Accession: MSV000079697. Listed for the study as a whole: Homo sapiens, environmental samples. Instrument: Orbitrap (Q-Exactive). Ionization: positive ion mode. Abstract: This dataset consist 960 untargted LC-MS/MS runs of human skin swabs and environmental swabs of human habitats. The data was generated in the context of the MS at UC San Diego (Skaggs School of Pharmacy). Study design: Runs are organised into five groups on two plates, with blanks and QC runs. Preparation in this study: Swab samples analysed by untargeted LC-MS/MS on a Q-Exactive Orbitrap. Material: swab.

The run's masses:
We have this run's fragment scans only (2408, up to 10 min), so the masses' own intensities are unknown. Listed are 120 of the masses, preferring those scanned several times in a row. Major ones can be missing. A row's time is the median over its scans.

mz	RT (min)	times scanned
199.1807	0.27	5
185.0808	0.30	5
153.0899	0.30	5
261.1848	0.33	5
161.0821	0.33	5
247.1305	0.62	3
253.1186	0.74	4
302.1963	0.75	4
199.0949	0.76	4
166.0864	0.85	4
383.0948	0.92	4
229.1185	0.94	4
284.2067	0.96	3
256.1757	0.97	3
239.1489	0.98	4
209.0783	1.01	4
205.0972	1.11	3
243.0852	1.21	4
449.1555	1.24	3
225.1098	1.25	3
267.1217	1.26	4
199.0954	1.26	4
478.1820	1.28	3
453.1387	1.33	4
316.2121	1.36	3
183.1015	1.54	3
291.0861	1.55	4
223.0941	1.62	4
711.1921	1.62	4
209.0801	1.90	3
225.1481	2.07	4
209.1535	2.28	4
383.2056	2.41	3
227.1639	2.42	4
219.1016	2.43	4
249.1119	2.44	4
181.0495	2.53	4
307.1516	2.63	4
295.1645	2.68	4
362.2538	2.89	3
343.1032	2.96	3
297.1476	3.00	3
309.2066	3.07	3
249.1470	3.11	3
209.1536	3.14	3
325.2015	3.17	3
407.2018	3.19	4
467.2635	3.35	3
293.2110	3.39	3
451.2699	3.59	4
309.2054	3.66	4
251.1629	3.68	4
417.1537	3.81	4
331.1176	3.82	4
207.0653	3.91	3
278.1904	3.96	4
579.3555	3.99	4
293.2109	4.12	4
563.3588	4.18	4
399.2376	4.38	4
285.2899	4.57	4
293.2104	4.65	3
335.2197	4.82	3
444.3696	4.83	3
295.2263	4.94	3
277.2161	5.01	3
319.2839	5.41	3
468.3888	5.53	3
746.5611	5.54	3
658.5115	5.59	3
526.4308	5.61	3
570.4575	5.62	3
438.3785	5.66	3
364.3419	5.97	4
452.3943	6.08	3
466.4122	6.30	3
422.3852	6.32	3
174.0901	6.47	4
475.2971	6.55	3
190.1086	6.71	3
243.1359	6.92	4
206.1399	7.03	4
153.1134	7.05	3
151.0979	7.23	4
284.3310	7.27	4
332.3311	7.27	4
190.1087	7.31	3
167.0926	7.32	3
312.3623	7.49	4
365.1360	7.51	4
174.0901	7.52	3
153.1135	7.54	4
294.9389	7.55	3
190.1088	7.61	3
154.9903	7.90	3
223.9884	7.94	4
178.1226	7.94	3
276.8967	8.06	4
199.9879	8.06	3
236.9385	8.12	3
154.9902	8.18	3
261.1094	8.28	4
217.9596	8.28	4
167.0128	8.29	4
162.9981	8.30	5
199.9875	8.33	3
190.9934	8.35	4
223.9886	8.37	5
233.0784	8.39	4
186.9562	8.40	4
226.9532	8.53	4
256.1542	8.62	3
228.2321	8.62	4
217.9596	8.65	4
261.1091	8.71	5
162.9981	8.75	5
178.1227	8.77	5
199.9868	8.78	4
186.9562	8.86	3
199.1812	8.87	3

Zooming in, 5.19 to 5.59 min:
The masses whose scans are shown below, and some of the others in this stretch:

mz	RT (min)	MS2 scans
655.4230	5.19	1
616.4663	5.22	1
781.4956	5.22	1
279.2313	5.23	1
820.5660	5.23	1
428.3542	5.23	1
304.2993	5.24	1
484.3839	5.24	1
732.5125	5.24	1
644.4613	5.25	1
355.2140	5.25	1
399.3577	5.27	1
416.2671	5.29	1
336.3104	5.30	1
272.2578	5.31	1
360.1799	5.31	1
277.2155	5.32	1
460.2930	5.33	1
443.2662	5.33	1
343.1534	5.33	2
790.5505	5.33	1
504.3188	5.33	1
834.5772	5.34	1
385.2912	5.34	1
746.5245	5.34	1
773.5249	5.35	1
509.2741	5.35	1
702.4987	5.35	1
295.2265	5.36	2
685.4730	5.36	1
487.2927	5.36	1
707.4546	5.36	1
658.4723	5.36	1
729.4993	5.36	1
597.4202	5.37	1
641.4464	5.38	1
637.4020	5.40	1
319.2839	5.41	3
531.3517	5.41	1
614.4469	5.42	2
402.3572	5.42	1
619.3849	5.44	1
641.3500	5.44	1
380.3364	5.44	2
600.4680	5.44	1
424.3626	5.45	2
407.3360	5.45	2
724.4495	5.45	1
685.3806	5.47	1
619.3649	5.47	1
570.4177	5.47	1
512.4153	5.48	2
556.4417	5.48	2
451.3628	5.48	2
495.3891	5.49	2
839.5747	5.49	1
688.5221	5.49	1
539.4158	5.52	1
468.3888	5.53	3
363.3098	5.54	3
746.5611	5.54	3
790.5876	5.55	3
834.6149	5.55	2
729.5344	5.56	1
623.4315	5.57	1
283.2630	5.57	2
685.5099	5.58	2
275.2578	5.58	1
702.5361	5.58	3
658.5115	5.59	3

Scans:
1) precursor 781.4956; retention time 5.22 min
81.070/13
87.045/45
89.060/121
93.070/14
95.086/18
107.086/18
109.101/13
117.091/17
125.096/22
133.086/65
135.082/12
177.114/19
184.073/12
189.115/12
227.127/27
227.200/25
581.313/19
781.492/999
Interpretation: Small ions: 133.086 C6H13O3+, 125.096 C8H13O+, 117.091 C6H13O2+, 109.101 C8H13+, 107.086 C8H11+, 95.086 C7H11+, 93.070 C7H9+, 89.060 C4H9O2+, 87.045 C4H7O2+, 81.070 C6H9+. No formula scored well. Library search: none.

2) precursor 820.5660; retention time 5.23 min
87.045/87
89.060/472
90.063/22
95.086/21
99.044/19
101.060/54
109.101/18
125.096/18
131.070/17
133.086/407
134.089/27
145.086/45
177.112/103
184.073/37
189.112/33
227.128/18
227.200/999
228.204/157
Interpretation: Tentative composition C40H83O16+. What was isolated is the M+1 isotope of that ion.

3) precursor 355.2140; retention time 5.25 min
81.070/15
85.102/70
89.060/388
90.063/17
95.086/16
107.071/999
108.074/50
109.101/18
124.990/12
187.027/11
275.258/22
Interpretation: Likely 2-(2-dodecoxyethoxy)ethyl hydrogen sulfate, CCCCCCCCCCCCOCCOCCOS(=O)(=O)O or a close isomer (C16H34O6S, [M+H]+). Likely class: Organic sulfuric acids and derivatives.
Peaks:
m/z 107.071 C4H11O3+
m/z 89.060 C4H9O2+
m/z 85.102 C6H13+

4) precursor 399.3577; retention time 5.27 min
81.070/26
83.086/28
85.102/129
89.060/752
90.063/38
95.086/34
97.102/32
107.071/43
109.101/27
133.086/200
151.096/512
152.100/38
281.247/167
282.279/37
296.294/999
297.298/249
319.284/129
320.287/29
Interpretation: Likely pendecamaine, CCCCCCCCCCCCCCCC(=O)NCCC[N+](C)(C)CC(=O)[O-] or a close isomer (C23H46N2O3, [M+H]+). Likely class: Carboxylic acids and derivatives.
Peaks:
m/z 296.294 C19H38NO+ (loss of C4H9NO2)
m/z 281.247 C18H33O2+ (loss of C5H14N2O)
m/z 107.071 C4H11O3+
m/z 85.102 C6H13+

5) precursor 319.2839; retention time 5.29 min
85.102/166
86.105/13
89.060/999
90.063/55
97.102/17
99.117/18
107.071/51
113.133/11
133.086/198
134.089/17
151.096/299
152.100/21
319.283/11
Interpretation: [M+H]+ of C18H38O4. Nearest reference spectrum Triethylene Glycol Monododecyl Ether, CCCCCCCCCCCCOCCOCCOCCO; the fit is partial, so an isomer is as likely. The spectrum does not place double bonds or branches.
Peaks:
m/z 319.283 precursor
m/z 151.096 C6H15O4+ (loss of C12H24)
m/z 113.133 C8H17+
m/z 107.071 C4H11O3+
m/z 99.117 C7H15+
m/z 97.102 C7H13+
m/z 85.102 C6H13+

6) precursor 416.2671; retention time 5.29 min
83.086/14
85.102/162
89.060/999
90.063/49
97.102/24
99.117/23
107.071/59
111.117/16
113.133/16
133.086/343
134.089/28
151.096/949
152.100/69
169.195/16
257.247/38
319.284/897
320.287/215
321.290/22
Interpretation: Likely 2-[2-(2-dodecoxyethoxy)ethoxy]ethyl hydrogen sulfate, CCCCCCCCCCCCOCCOCCOCCOS(=O)(=O)O or a close isomer (C18H38O7S, [M+NH4]+). Likely class: Organic sulfuric acids and derivatives.
Peaks:
m/z 319.284 C18H39O4+ (loss of H3NO3S)
m/z 151.096 C6H15O4+
m/z 133.086 C6H13O3+
m/z 107.071 C4H11O3+
m/z 89.060 C4H9O2+
m/z 85.102 C6H13+

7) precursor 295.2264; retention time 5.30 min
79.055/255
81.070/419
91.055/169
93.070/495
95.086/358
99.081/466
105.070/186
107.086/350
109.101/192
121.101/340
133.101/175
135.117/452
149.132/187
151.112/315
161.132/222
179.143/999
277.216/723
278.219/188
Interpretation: C18H31O3+; most likely C18H30O3 as [M+H]+. No structure assigned.
Peaks:
m/z 277.216 C18H29O2+ (loss of H2O)
m/z 179.143 C12H19O+ (loss of C6H12O2)
m/z 161.132 C12H17+ (loss of C6H14O3)
m/z 151.112 C10H15O+ (loss of C8H16O2)
m/z 149.132 C11H17+ (loss of C7H14O3)
m/z 135.117 C10H15+ (loss of C8H16O3)
m/z 133.101 C10H13+ (loss of C8H18O3)
m/z 121.101 C9H13+ (loss of C9H18O3)
m/z 109.101 C8H13+ (loss of C10H18O3)
m/z 107.086 C8H11+ (loss of C10H20O3)
m/z 105.070 C8H9+ (loss of C10H22O3)
m/z 99.081 C6H11O+ (loss of C12H20O2)
m/z 95.086 C7H11+
m/z 93.070 C7H9+
m/z 91.055 C7H7+
m/z 81.070 C6H9+
m/z 79.055 C6H7+

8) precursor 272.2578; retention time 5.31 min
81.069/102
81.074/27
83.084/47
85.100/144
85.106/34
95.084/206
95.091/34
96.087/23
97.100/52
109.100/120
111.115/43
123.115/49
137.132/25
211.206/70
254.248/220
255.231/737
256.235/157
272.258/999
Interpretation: Tentative composition C16H34NO2+. This scan alone may not settle the call.
Peaks:
m/z 272.258 precursor
m/z 255.231 C16H31O2+ (loss of NH3)
m/z 254.248 C16H32NO+ (loss of H2O)
m/z 211.206 C14H27O+ (loss of C2H7NO)

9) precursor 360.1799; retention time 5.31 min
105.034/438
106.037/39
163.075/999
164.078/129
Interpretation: [M+NH4]+ of C20H22O5; best candidate, uncertain: Di(propylene glycol) dibenzoate, CC(COCC(C)OC(=O)c1ccccc1)OC(=O)c1ccccc1. Likely class: Benzene and substituted derivatives.
Chance of each structure for C20H22O5 [M+NH4]+:
Di(propylene glycol) dibenzoate, CC(COCC(C)OC(=O)c1ccccc1)OC(=O)c1ccccc1, p=0.63
2-(2-benzoyloxypropoxy)propyl benzoate, CC(COC(=O)c1ccccc1)OCC(C)OC(=O)c1ccccc1, p=0.14
2-(1-benzoyloxypropan-2-yloxy)propyl benzoate, CC(COC(=O)c1ccccc1)OC(C)COC(=O)c1ccccc1, p=0.06
3-(3-benzoyloxypropoxy)propyl benzoate, O=C(OCCCOCCCOC(=O)c1ccccc1)c1ccccc1, p=0.04
not listed, p=0.13
Peaks:
m/z 163.075 C10H11O2+ (loss of C10H15NO3)
m/z 105.034 C7H5O+

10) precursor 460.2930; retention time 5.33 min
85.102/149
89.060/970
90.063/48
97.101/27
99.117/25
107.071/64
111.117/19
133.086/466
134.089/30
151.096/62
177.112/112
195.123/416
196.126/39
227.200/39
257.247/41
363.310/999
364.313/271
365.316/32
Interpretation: Likely CCCCCCCCCCCCOCCOCCOCCOCCOS(=O)(=O)O or a close isomer (C20H42O8S, [M+NH4]+). Likely class: Organic sulfuric acids and derivatives.
Peaks:
m/z 363.310 C20H43O5+ (loss of H3NO3S)
m/z 257.247 C16H33O2+
m/z 195.123 C8H19O5+
m/z 177.112 C8H17O4+
m/z 151.096 C6H15O4+
m/z 133.086 C6H13O3+
m/z 107.071 C4H11O3+
m/z 89.060 C4H9O2+
m/z 85.102 C6H13+

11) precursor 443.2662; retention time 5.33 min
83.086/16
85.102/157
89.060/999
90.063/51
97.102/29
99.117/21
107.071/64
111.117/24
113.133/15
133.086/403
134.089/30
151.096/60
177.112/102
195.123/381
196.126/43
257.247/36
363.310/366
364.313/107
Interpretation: Appears at about the same time as scan 10, and together they fit one molecule, C20H42O8S, as [M+NH4]+ there and [M+H]+ here. Likely CCCCCCCCCCCCOCCOCCOCCOCCOS(=O)(=O)O or a close isomer (C20H42O8S, [M+H]+).
Peaks:
m/z 363.310 C20H43O5+ (loss of SO3)
m/z 195.123 C8H19O5+
m/z 177.112 C8H17O4+
m/z 151.096 C6H15O4+
m/z 133.086 C6H13O3+
m/z 107.071 C4H11O3+
m/z 89.060 C4H9O2+
m/z 85.102 C6H13+

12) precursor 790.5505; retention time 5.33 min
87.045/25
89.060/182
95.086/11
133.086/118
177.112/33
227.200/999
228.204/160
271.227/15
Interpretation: Likely CCCCCCCCCCCC(=O)OCCOCCOCCOCCOCCOCCOCCOCCOCCOCCOCCOCCOCCO or a close isomer (C38H76O15, [M+NH4]+). Likely class: Fatty Acyls.
Peaks:
m/z 227.200 C14H27O2+
m/z 133.086 C6H13O3+
m/z 89.060 C4H9O2+

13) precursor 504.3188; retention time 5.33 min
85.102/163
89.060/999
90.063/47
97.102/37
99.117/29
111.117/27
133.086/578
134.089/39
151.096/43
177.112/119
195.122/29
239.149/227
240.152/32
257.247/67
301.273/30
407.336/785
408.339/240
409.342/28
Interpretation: Likely C12-alkyl-5-ethoxy-sulfate, CCCCCCCCCCCCOCCOCCOCCOCCOCCOS(=O)(=O)O or a close isomer (C22H46O9S, [M+NH4]+). Likely class: Organic sulfuric acids and derivatives.
Peaks:
m/z 407.336 C22H47O6+ (loss of H3NO3S)
m/z 257.247 C16H33O2+
m/z 239.149 C10H23O6+
m/z 177.112 C8H17O4+
m/z 151.096 C6H15O4+
m/z 133.086 C6H13O3+
m/z 89.060 C4H9O2+
m/z 85.102 C6H13+

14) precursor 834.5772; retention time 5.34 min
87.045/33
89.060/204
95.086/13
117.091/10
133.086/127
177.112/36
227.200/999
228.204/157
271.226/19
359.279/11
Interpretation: Likely CCCCCCCCCCCC(=O)OCCOCCOCCOCCOCCOCCOCCOCCOCCOCCOCCOCCOCCOCCO or a close isomer (C40H80O16, [M+NH4]+). Likely class: Fatty Acyls.
Peaks:
m/z 227.200 C14H27O2+
m/z 133.086 C6H13O3+
m/z 89.060 C4H9O2+

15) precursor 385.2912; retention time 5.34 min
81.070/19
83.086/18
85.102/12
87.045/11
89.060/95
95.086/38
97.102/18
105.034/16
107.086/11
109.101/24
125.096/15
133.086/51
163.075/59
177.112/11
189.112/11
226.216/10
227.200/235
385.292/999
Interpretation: C20H42NaO5+; most likely C20H42O5 as [M+Na]+. No structure assigned. This ion alone may not settle the call.
Peaks:
m/z 385.292 precursor
m/z 227.200 C14H27O2+
m/z 189.112 C9H17O4+
m/z 125.096 C8H13O+
m/z 109.101 C8H13+
m/z 107.086 C8H11+
m/z 97.102 C7H13+
m/z 95.086 C7H11+
m/z 87.045 C4H7O2+
m/z 85.102 C6H13+
m/z 83.086 C6H11+
m/z 81.070 C6H9+

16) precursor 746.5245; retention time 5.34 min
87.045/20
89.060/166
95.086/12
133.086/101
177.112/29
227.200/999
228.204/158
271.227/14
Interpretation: Likely CCCCCCCCCCCC(=O)OCCOCCOCCOCCOCCOCCOCCOCCOCCOCCOCCOCCO or a close isomer (C36H72O14, [M+NH4]+). Likely class: Fatty Acyls.
Peaks:
m/z 227.200 C14H27O2+
m/z 133.086 C6H13O3+
m/z 89.060 C4H9O2+

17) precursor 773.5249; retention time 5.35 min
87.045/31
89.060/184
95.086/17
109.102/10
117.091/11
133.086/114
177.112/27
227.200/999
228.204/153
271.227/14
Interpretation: Appears at about the same time as scan 12, and the two masses fit one molecule, C38H76O15, as [M+NH4]+ there and [M+H]+ here. Likely CCCCCCCCCCCC(=O)OCCOCCOCCOCCOCCOCCOCCOCCOCCOCCOCCOCCOCCO or a close isomer (C38H76O15, [M+H]+). Likely class: Fatty Acyls.
Peaks:
m/z 227.200 C14H27O2+
m/z 133.086 C6H13O3+
m/z 89.060 C4H9O2+

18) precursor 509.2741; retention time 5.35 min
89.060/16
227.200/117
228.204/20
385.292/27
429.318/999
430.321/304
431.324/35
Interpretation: Appears at about the same time as scan 13, and the two masses fit one molecule, C22H46O9S, as [M+NH4]+ there and [M+Na]+ here. Tentatively C12-alkyl-5-ethoxy-sulfate, CCCCCCCCCCCCOCCOCCOCCOCCOCCOS(=O)(=O)O or a related isomer (C22H46O9S, [M+Na]+). Likely class: Organic sulfuric acids and derivatives.
Peaks:
m/z 429.318 C22H46NaO6+ (loss of SO3)
m/z 227.200 C14H27O2+

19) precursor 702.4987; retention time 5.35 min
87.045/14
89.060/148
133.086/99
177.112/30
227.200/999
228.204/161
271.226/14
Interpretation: Likely CCCCCCCCCCCC(=O)OCCOCCOCCOCCOCCOCCOCCOCCOCCOCCOCCO or a close isomer (C34H68O13, [M+NH4]+). Likely class: Fatty Acyls.
Peaks:
m/z 227.200 C14H27O2+
m/z 133.086 C6H13O3+
m/z 89.060 C4H9O2+

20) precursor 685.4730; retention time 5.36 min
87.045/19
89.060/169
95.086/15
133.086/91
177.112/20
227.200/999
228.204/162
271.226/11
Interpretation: Appears at about the same time as scan 19, and together they fit one molecule, C34H68O13, as [M+NH4]+ there and [M+H]+ here. Likely CCCCCCCCCCCC(=O)OCCOCCOCCOCCOCCOCCOCCOCCOCCOCCOCCO or a close isomer (C34H68O13, [M+H]+). Likely class: Fatty Acyls.
Peaks:
m/z 227.200 C14H27O2+
m/z 133.086 C6H13O3+
m/z 89.060 C4H9O2+

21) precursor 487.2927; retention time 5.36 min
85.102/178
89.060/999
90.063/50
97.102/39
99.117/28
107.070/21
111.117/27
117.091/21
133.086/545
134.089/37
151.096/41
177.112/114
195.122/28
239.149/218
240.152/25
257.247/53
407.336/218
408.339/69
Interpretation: Appears at about the same time as scan 13, and the two masses fit one molecule, C22H46O9S, as [M+NH4]+ there and [M+H]+ here. Tentatively C12-alkyl-5-ethoxy-sulfate, CCCCCCCCCCCCOCCOCCOCCOCCOCCOS(=O)(=O)O or a related isomer (C22H46O9S, [M+H]+). Likely class: Organic sulfuric acids and derivatives.
Peaks:
m/z 407.336 C22H47O6+ (loss of SO3)
m/z 257.247 C16H33O2+
m/z 239.149 C10H23O6+
m/z 177.112 C8H17O4+
m/z 151.096 C6H15O4+
m/z 133.086 C6H13O3+
m/z 89.060 C4H9O2+
m/z 85.102 C6H13+

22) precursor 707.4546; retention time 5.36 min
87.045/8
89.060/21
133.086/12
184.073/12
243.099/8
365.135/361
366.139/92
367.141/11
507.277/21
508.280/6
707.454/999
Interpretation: Comes out with scan 19, and together they fit one molecule, C34H68O13, as [M+NH4]+ there and [M+Na]+ here. Tentatively CCCCCCCCCCCC(=O)OCCOCCOCCOCCOCCOCCOCCOCCOCCOCCOCCO or a related isomer (C34H68O13, [M+Na]+). This ion alone may not settle the call.
Peaks:
m/z 707.454 precursor
m/z 507.277 C22H44NaO11+
m/z 89.060 C4H9O2+

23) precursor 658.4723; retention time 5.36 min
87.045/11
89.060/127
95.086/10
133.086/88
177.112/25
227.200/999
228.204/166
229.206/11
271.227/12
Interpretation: Tentatively CCCCCCCCCCCC(=O)OCCOCCOCCOCCOCCOCCOCCOCCOCCOCCO or a related isomer (C32H64O12, [M+NH4]+).
Peaks:
m/z 227.200 C14H27O2+
m/z 133.086 C6H13O3+
m/z 89.060 C4H9O2+

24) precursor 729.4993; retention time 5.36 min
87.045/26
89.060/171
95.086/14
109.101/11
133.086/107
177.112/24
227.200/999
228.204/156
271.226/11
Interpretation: Comes out with scan 16, and together they fit one molecule, C36H72O14, as [M+NH4]+ there and [M+H]+ here. Likely CCCCCCCCCCCC(=O)OCCOCCOCCOCCOCCOCCOCCOCCOCCOCCOCCOCCO or a close isomer (C36H72O14, [M+H]+). Likely class: Fatty Acyls.
Peaks:
m/z 227.200 C14H27O2+
m/z 133.086 C6H13O3+
m/z 89.060 C4H9O2+

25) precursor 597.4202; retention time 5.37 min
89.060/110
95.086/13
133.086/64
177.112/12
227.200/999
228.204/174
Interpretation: Likely CCCCCCCCCCCC(=O)OCCOCCOCCOCCOCCOCCOCCOCCOCCO or a close isomer (C30H60O11, [M+H]+).
Peaks:
m/z 227.200 C14H27O2+
m/z 133.086 C6H13O3+
m/z 89.060 C4H9O2+

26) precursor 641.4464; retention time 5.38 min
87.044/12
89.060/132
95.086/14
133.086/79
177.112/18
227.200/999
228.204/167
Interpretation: Appears at about the same time as scan 23, and the two masses fit one molecule, C32H64O12, as [M+NH4]+ there and [M+H]+ here. Likely CCCCCCCCCCCC(=O)OCCOCCOCCOCCOCCOCCOCCOCCOCCOCCO or a close isomer (C32H64O12, [M+H]+). Likely class: Fatty Acyls.
Peaks:
m/z 227.200 C14H27O2+
m/z 133.086 C6H13O3+
m/z 89.060 C4H9O2+

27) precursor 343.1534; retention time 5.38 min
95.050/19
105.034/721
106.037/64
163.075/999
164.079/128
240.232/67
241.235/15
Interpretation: Comes out with scan 9, and together they fit one molecule, C20H22O5, as [M+NH4]+ there and [M+H]+ here. [M+H]+ of C20H22O5; best candidate, uncertain: Di(propylene glycol) dibenzoate, CC(COCC(C)OC(=O)c1ccccc1)OC(=O)c1ccccc1. Likely class: Benzene and substituted derivatives.
Chance of each structure for C20H22O5 [M+H]+:
Di(propylene glycol) dibenzoate, CC(COCC(C)OC(=O)c1ccccc1)OC(=O)c1ccccc1, p=0.61
2-(2-benzoyloxypropoxy)propyl benzoate, CC(COC(=O)c1ccccc1)OCC(C)OC(=O)c1ccccc1, p=0.11
3-(3-benzoyloxypropoxy)propyl benzoate, O=C(OCCCOCCCOC(=O)c1ccccc1)c1ccccc1, p=0.10
2-(1-benzoyloxypropan-2-yloxy)propyl benzoate, CC(COC(=O)c1ccccc1)OC(C)COC(=O)c1ccccc1, p=0.09
not listed, p=0.09
Peaks:
m/z 163.075 C10H11O2+ (loss of C10H12O3)
m/z 105.034 C7H5O+

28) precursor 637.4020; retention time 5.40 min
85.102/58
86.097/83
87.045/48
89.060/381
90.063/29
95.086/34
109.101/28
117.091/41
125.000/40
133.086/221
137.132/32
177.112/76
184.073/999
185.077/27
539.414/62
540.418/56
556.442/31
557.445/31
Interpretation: Small ions: 133.086 C6H13O3+, 89.060 C4H9O2+, 86.097 C5H12N+, 85.102 C6H13+. No formula scored well. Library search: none.

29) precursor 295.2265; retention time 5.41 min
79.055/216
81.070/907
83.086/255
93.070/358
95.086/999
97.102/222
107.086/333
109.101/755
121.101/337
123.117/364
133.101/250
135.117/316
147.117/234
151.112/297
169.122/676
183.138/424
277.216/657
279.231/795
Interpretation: The ion is C18H31O3+.
Peaks:
m/z 277.216 C18H29O2+ (loss of H2O)
m/z 183.138 C11H19O2+ (loss of C7H12O)
m/z 169.122 C10H17O2+ (loss of C8H14O)
m/z 151.112 C10H15O+ (loss of C8H16O2)
m/z 147.117 C11H15+ (loss of C7H16O3)
m/z 135.117 C10H15+ (loss of C8H16O3)
m/z 133.101 C10H13+ (loss of C8H18O3)
m/z 123.117 C9H15+ (loss of C9H16O3)
m/z 121.101 C9H13+ (loss of C9H18O3)
m/z 109.101 C8H13+ (loss of C10H18O3)
m/z 107.086 C8H11+ (loss of C10H20O3)
m/z 97.102 C7H13+ (loss of C11H18O3)
m/z 95.086 C7H11+
m/z 93.070 C7H9+
m/z 83.086 C6H11+
m/z 81.070 C6H9+
m/z 79.055 C6H7+

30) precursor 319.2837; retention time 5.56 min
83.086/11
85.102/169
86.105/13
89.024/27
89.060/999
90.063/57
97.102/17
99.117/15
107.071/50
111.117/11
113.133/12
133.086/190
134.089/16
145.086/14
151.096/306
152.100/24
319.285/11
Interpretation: C18H38O4, [M+H]+: Triethylene Glycol Monododecyl Ether or an isomer (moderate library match). CCCCCCCCCCCCOCCOCCOCCO The spectrum does not place double bonds or branches.
Peaks:
m/z 319.285 precursor
m/z 151.096 C6H15O4+ (loss of C12H24)
m/z 113.133 C8H17+
m/z 111.117 C8H15+
m/z 107.071 C4H11O3+
m/z 99.117 C7H15+
m/z 97.102 C7H13+
m/z 85.102 C6H13+

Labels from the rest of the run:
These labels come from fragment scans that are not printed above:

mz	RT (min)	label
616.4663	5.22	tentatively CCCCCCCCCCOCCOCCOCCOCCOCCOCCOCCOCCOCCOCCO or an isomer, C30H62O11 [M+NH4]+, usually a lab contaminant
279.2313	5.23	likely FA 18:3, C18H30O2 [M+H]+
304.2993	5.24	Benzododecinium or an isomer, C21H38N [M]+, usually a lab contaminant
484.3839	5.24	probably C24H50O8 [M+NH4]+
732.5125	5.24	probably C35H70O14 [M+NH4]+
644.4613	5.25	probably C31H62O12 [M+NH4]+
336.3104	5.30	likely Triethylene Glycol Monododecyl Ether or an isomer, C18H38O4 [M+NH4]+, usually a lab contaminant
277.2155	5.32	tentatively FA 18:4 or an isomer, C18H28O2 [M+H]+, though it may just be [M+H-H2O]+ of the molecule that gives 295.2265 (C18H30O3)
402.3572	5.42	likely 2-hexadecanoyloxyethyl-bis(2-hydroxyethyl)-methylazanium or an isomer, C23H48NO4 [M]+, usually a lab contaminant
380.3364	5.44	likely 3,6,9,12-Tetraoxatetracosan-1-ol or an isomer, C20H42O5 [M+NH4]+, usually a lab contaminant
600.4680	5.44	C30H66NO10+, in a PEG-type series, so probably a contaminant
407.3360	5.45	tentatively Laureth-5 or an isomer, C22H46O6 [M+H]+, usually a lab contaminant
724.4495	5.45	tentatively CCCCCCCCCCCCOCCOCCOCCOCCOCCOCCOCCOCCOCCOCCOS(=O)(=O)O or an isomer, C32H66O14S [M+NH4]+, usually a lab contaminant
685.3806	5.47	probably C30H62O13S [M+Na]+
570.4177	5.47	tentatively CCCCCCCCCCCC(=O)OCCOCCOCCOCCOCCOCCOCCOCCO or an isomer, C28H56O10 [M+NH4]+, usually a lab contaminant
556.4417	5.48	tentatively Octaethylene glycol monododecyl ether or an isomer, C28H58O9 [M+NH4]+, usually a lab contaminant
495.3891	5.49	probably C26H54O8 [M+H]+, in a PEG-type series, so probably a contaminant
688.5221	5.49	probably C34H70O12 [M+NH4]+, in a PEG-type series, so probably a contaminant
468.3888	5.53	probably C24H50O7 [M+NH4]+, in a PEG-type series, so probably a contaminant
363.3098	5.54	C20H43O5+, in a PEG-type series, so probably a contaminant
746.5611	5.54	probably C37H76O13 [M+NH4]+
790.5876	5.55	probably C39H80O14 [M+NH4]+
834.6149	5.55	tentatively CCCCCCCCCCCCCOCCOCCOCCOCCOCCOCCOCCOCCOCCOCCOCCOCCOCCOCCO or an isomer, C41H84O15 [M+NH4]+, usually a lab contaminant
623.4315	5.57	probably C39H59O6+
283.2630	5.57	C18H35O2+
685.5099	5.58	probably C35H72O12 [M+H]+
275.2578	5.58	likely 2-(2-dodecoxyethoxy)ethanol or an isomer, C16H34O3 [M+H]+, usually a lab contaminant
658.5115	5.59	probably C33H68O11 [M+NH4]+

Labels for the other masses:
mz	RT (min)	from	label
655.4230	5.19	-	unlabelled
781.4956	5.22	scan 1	unlabelled
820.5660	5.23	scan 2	perhaps an isotope peak of C40H83O16+
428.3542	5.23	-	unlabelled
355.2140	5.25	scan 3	likely 2-(2-dodecoxyethoxy)ethyl hydrogen sulfate or an isomer, C16H34O6S [M+H]+, usually a lab contaminant
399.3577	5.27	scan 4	likely pendecamaine or an isomer, C23H46N2O3 [M+H]+, usually a lab contaminant
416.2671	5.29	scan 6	likely 2-[2-(2-dodecoxyethoxy)ethoxy]ethyl hydrogen sulfate or an isomer, C18H38O7S [M+NH4]+, usually a lab contaminant
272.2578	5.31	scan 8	tentatively C16H34NO2+
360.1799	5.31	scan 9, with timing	probably [M+NH4]+ of the molecule that gives 343.1534 (tentatively Di(propylene glycol) dibenzoate), usually a lab contaminant
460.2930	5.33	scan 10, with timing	probably [M+NH4]+ of the molecule that gives 443.2662 (likely CCCCCCCCCCCCOCCOCCOCCOCCOS(=O)(=O)O or an isomer), usually a lab contaminant
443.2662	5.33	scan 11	likely CCCCCCCCCCCCOCCOCCOCCOCCOS(=O)(=O)O or an isomer, C20H42O8S [M+H]+, usually a lab contaminant
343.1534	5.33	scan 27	tentatively Di(propylene glycol) dibenzoate, C20H22O5 [M+H]+, usually a lab contaminant
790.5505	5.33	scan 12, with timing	probably [M+NH4]+ of the molecule that gives 773.5249 (C38H76O15), usually a lab contaminant
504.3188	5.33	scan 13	likely C12-alkyl-5-ethoxy-sulfate or an isomer, C22H46O9S [M+NH4]+, usually a lab contaminant
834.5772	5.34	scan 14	likely CCCCCCCCCCCC(=O)OCCOCCOCCOCCOCCOCCOCCOCCOCCOCCOCCOCCOCCOCCO or an isomer, C40H80O16 [M+NH4]+, usually a lab contaminant
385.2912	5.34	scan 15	probably C20H42O5 [M+Na]+
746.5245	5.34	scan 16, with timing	probably [M+NH4]+ of the molecule that gives 729.4993 (C36H72O14), usually a lab contaminant
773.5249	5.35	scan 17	likely CCCCCCCCCCCC(=O)OCCOCCOCCOCCOCCOCCOCCOCCOCCOCCOCCOCCOCCO or an isomer, C38H76O15 [M+H]+, usually a lab contaminant
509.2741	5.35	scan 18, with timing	probably [M+Na]+ of the molecule that gives 504.3188 (likely C12-alkyl-5-ethoxy-sulfate or an isomer), usually a lab contaminant
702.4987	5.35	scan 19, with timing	probably [M+NH4]+ of the molecule that gives 685.4730 (C34H68O13), usually a lab contaminant
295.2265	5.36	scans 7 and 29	probably C18H30O3 [M+H]+
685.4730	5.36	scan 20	likely CCCCCCCCCCCC(=O)OCCOCCOCCOCCOCCOCCOCCOCCOCCOCCOCCO or an isomer, C34H68O13 [M+H]+, usually a lab contaminant
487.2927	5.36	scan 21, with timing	probably [M+H]+ of the molecule that gives 504.3188 (likely C12-alkyl-5-ethoxy-sulfate or an isomer), usually a lab contaminant
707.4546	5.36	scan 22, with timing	probably [M+Na]+ of the molecule that gives 685.4730 (C34H68O13), usually a lab contaminant
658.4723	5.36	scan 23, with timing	probably [M+NH4]+ of the molecule that gives 641.4464 (C32H64O12), usually a lab contaminant
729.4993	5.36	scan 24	likely CCCCCCCCCCCC(=O)OCCOCCOCCOCCOCCOCCOCCOCCOCCOCCOCCOCCO or an isomer, C36H72O14 [M+H]+, usually a lab contaminant
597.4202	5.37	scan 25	likely CCCCCCCCCCCC(=O)OCCOCCOCCOCCOCCOCCOCCOCCOCCO or an isomer, C30H60O11 [M+H]+, usually a lab contaminant
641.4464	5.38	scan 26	likely CCCCCCCCCCCC(=O)OCCOCCOCCOCCOCCOCCOCCOCCOCCOCCO or an isomer, C32H64O12 [M+H]+, usually a lab contaminant
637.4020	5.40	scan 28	unlabelled
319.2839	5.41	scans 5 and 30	tentatively Triethylene Glycol Monododecyl Ether or an isomer, C18H38O4 [M+H]+, usually a lab contaminant
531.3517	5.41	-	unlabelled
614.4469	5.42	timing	probably [M+NH4]+ of the molecule that gives 597.4202 (likely CCCCCCCCCCCC(=O)OCCOCCOCCOCCOCCOCCOCCOCCOCCO or an isomer), usually a lab contaminant
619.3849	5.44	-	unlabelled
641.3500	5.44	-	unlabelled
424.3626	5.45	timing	probably [M+NH4]+ of the molecule that gives 407.3360 (tentatively Laureth-5 or an isomer), usually a lab contaminant
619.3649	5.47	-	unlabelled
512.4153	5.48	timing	probably [M+NH4]+ of the molecule that gives 495.3891 (C26H54O8), in a PEG-type series, so probably a contaminant
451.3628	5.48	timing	probably [M+H]+ of the molecule that gives 468.3888 (C24H50O7), in a PEG-type series, so probably a contaminant
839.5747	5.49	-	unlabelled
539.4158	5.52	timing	probably [M+H]+ of the molecule that gives 556.4417 (tentatively Octaethylene glycol monododecyl ether or an isomer), usually a lab contaminant
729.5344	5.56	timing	probably [M+H]+ of the molecule that gives 746.5611 (C37H76O13)
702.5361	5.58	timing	probably [M+NH4]+ of the molecule that gives 685.5099 (C35H72O12)

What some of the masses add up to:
- At 5.33 min, 2 masses probably come from one molecule, likely CCCCCCCCCCCCOCCOCCOCCOCCOS(=O)(=O)O or an isomer (C20H42O8S), usually a lab contaminant: 443.2662 [M+H]+ and 460.2930 [M+NH4]+.
- At 5.33 min, 2 masses probably come from one molecule, tentatively Di(propylene glycol) dibenzoate (C20H22O5), usually a lab contaminant: 343.1534 [M+H]+ and 360.1799 [M+NH4]+.
- At 5.33 min, 3 masses probably come from one molecule, likely C12-alkyl-5-ethoxy-sulfate or an isomer (C22H46O9S), usually a lab contaminant: 504.3188 [M+NH4]+, 487.2927 [M+H]+ and 509.2741 [M+Na]+.
- At 5.35 min, 2 masses probably come from one molecule, likely CCCCCCCCCCCC(=O)OCCOCCOCCOCCOCCOCCOCCOCCOCCOCCOCCOCCOCCO or an isomer (C38H76O15), usually a lab contaminant: 773.5249 [M+H]+ and 790.5505 [M+NH4]+.
- At 5.36 min, 3 masses probably come from one molecule, likely CCCCCCCCCCCC(=O)OCCOCCOCCOCCOCCOCCOCCOCCOCCOCCOCCO or an isomer (C34H68O13), usually a lab contaminant: 685.4730 [M+H]+, 707.4546 [M+Na]+ and 702.4987 [M+NH4]+.
- At 5.36 min, 2 masses probably come from one molecule, likely CCCCCCCCCCCC(=O)OCCOCCOCCOCCOCCOCCOCCOCCOCCOCCOCCOCCO or an isomer (C36H72O14), usually a lab contaminant: 729.4993 [M+H]+ and 746.5245 [M+NH4]+.
- At 5.37 min, 2 masses probably come from one molecule, likely CCCCCCCCCCCC(=O)OCCOCCOCCOCCOCCOCCOCCOCCOCCO or an isomer (C30H60O11), usually a lab contaminant: 597.4202 [M+H]+ and 614.4469 [M+NH4]+.
- At 5.38 min, 2 masses probably come from one molecule, likely CCCCCCCCCCCC(=O)OCCOCCOCCOCCOCCOCCOCCOCCOCCOCCO or an isomer (C32H64O12), usually a lab contaminant: 641.4464 [M+H]+ and 658.4723 [M+NH4]+.
- At 5.45 min, 2 masses probably come from one molecule, tentatively Laureth-5 or an isomer (C22H46O6), usually a lab contaminant: 407.3360 [M+H]+ and 424.3626 [M+NH4]+.
- At 5.48 min, 2 masses probably come from one molecule, tentatively Octaethylene glycol monododecyl ether or an isomer (C28H58O9), usually a lab contaminant: 556.4417 [M+NH4]+ and 539.4158 [M+H]+.
- At 5.49 min, 2 masses probably come from one molecule, C26H54O8, in a PEG-type series, so probably a contaminant: 495.3891 [M+H]+ and 512.4153 [M+NH4]+.
- At 5.53 min, 2 masses probably come from one molecule, C24H50O7, in a PEG-type series, so probably a contaminant: 468.3888 [M+NH4]+ and 451.3628 [M+H]+.
- At 5.54 min, 2 masses probably come from one molecule, C37H76O13: 746.5611 [M+NH4]+ and 729.5344 [M+H]+.
- At 5.58 min, 2 masses probably come from one molecule, C35H72O12: 685.5099 [M+H]+ and 702.5361 [M+NH4]+.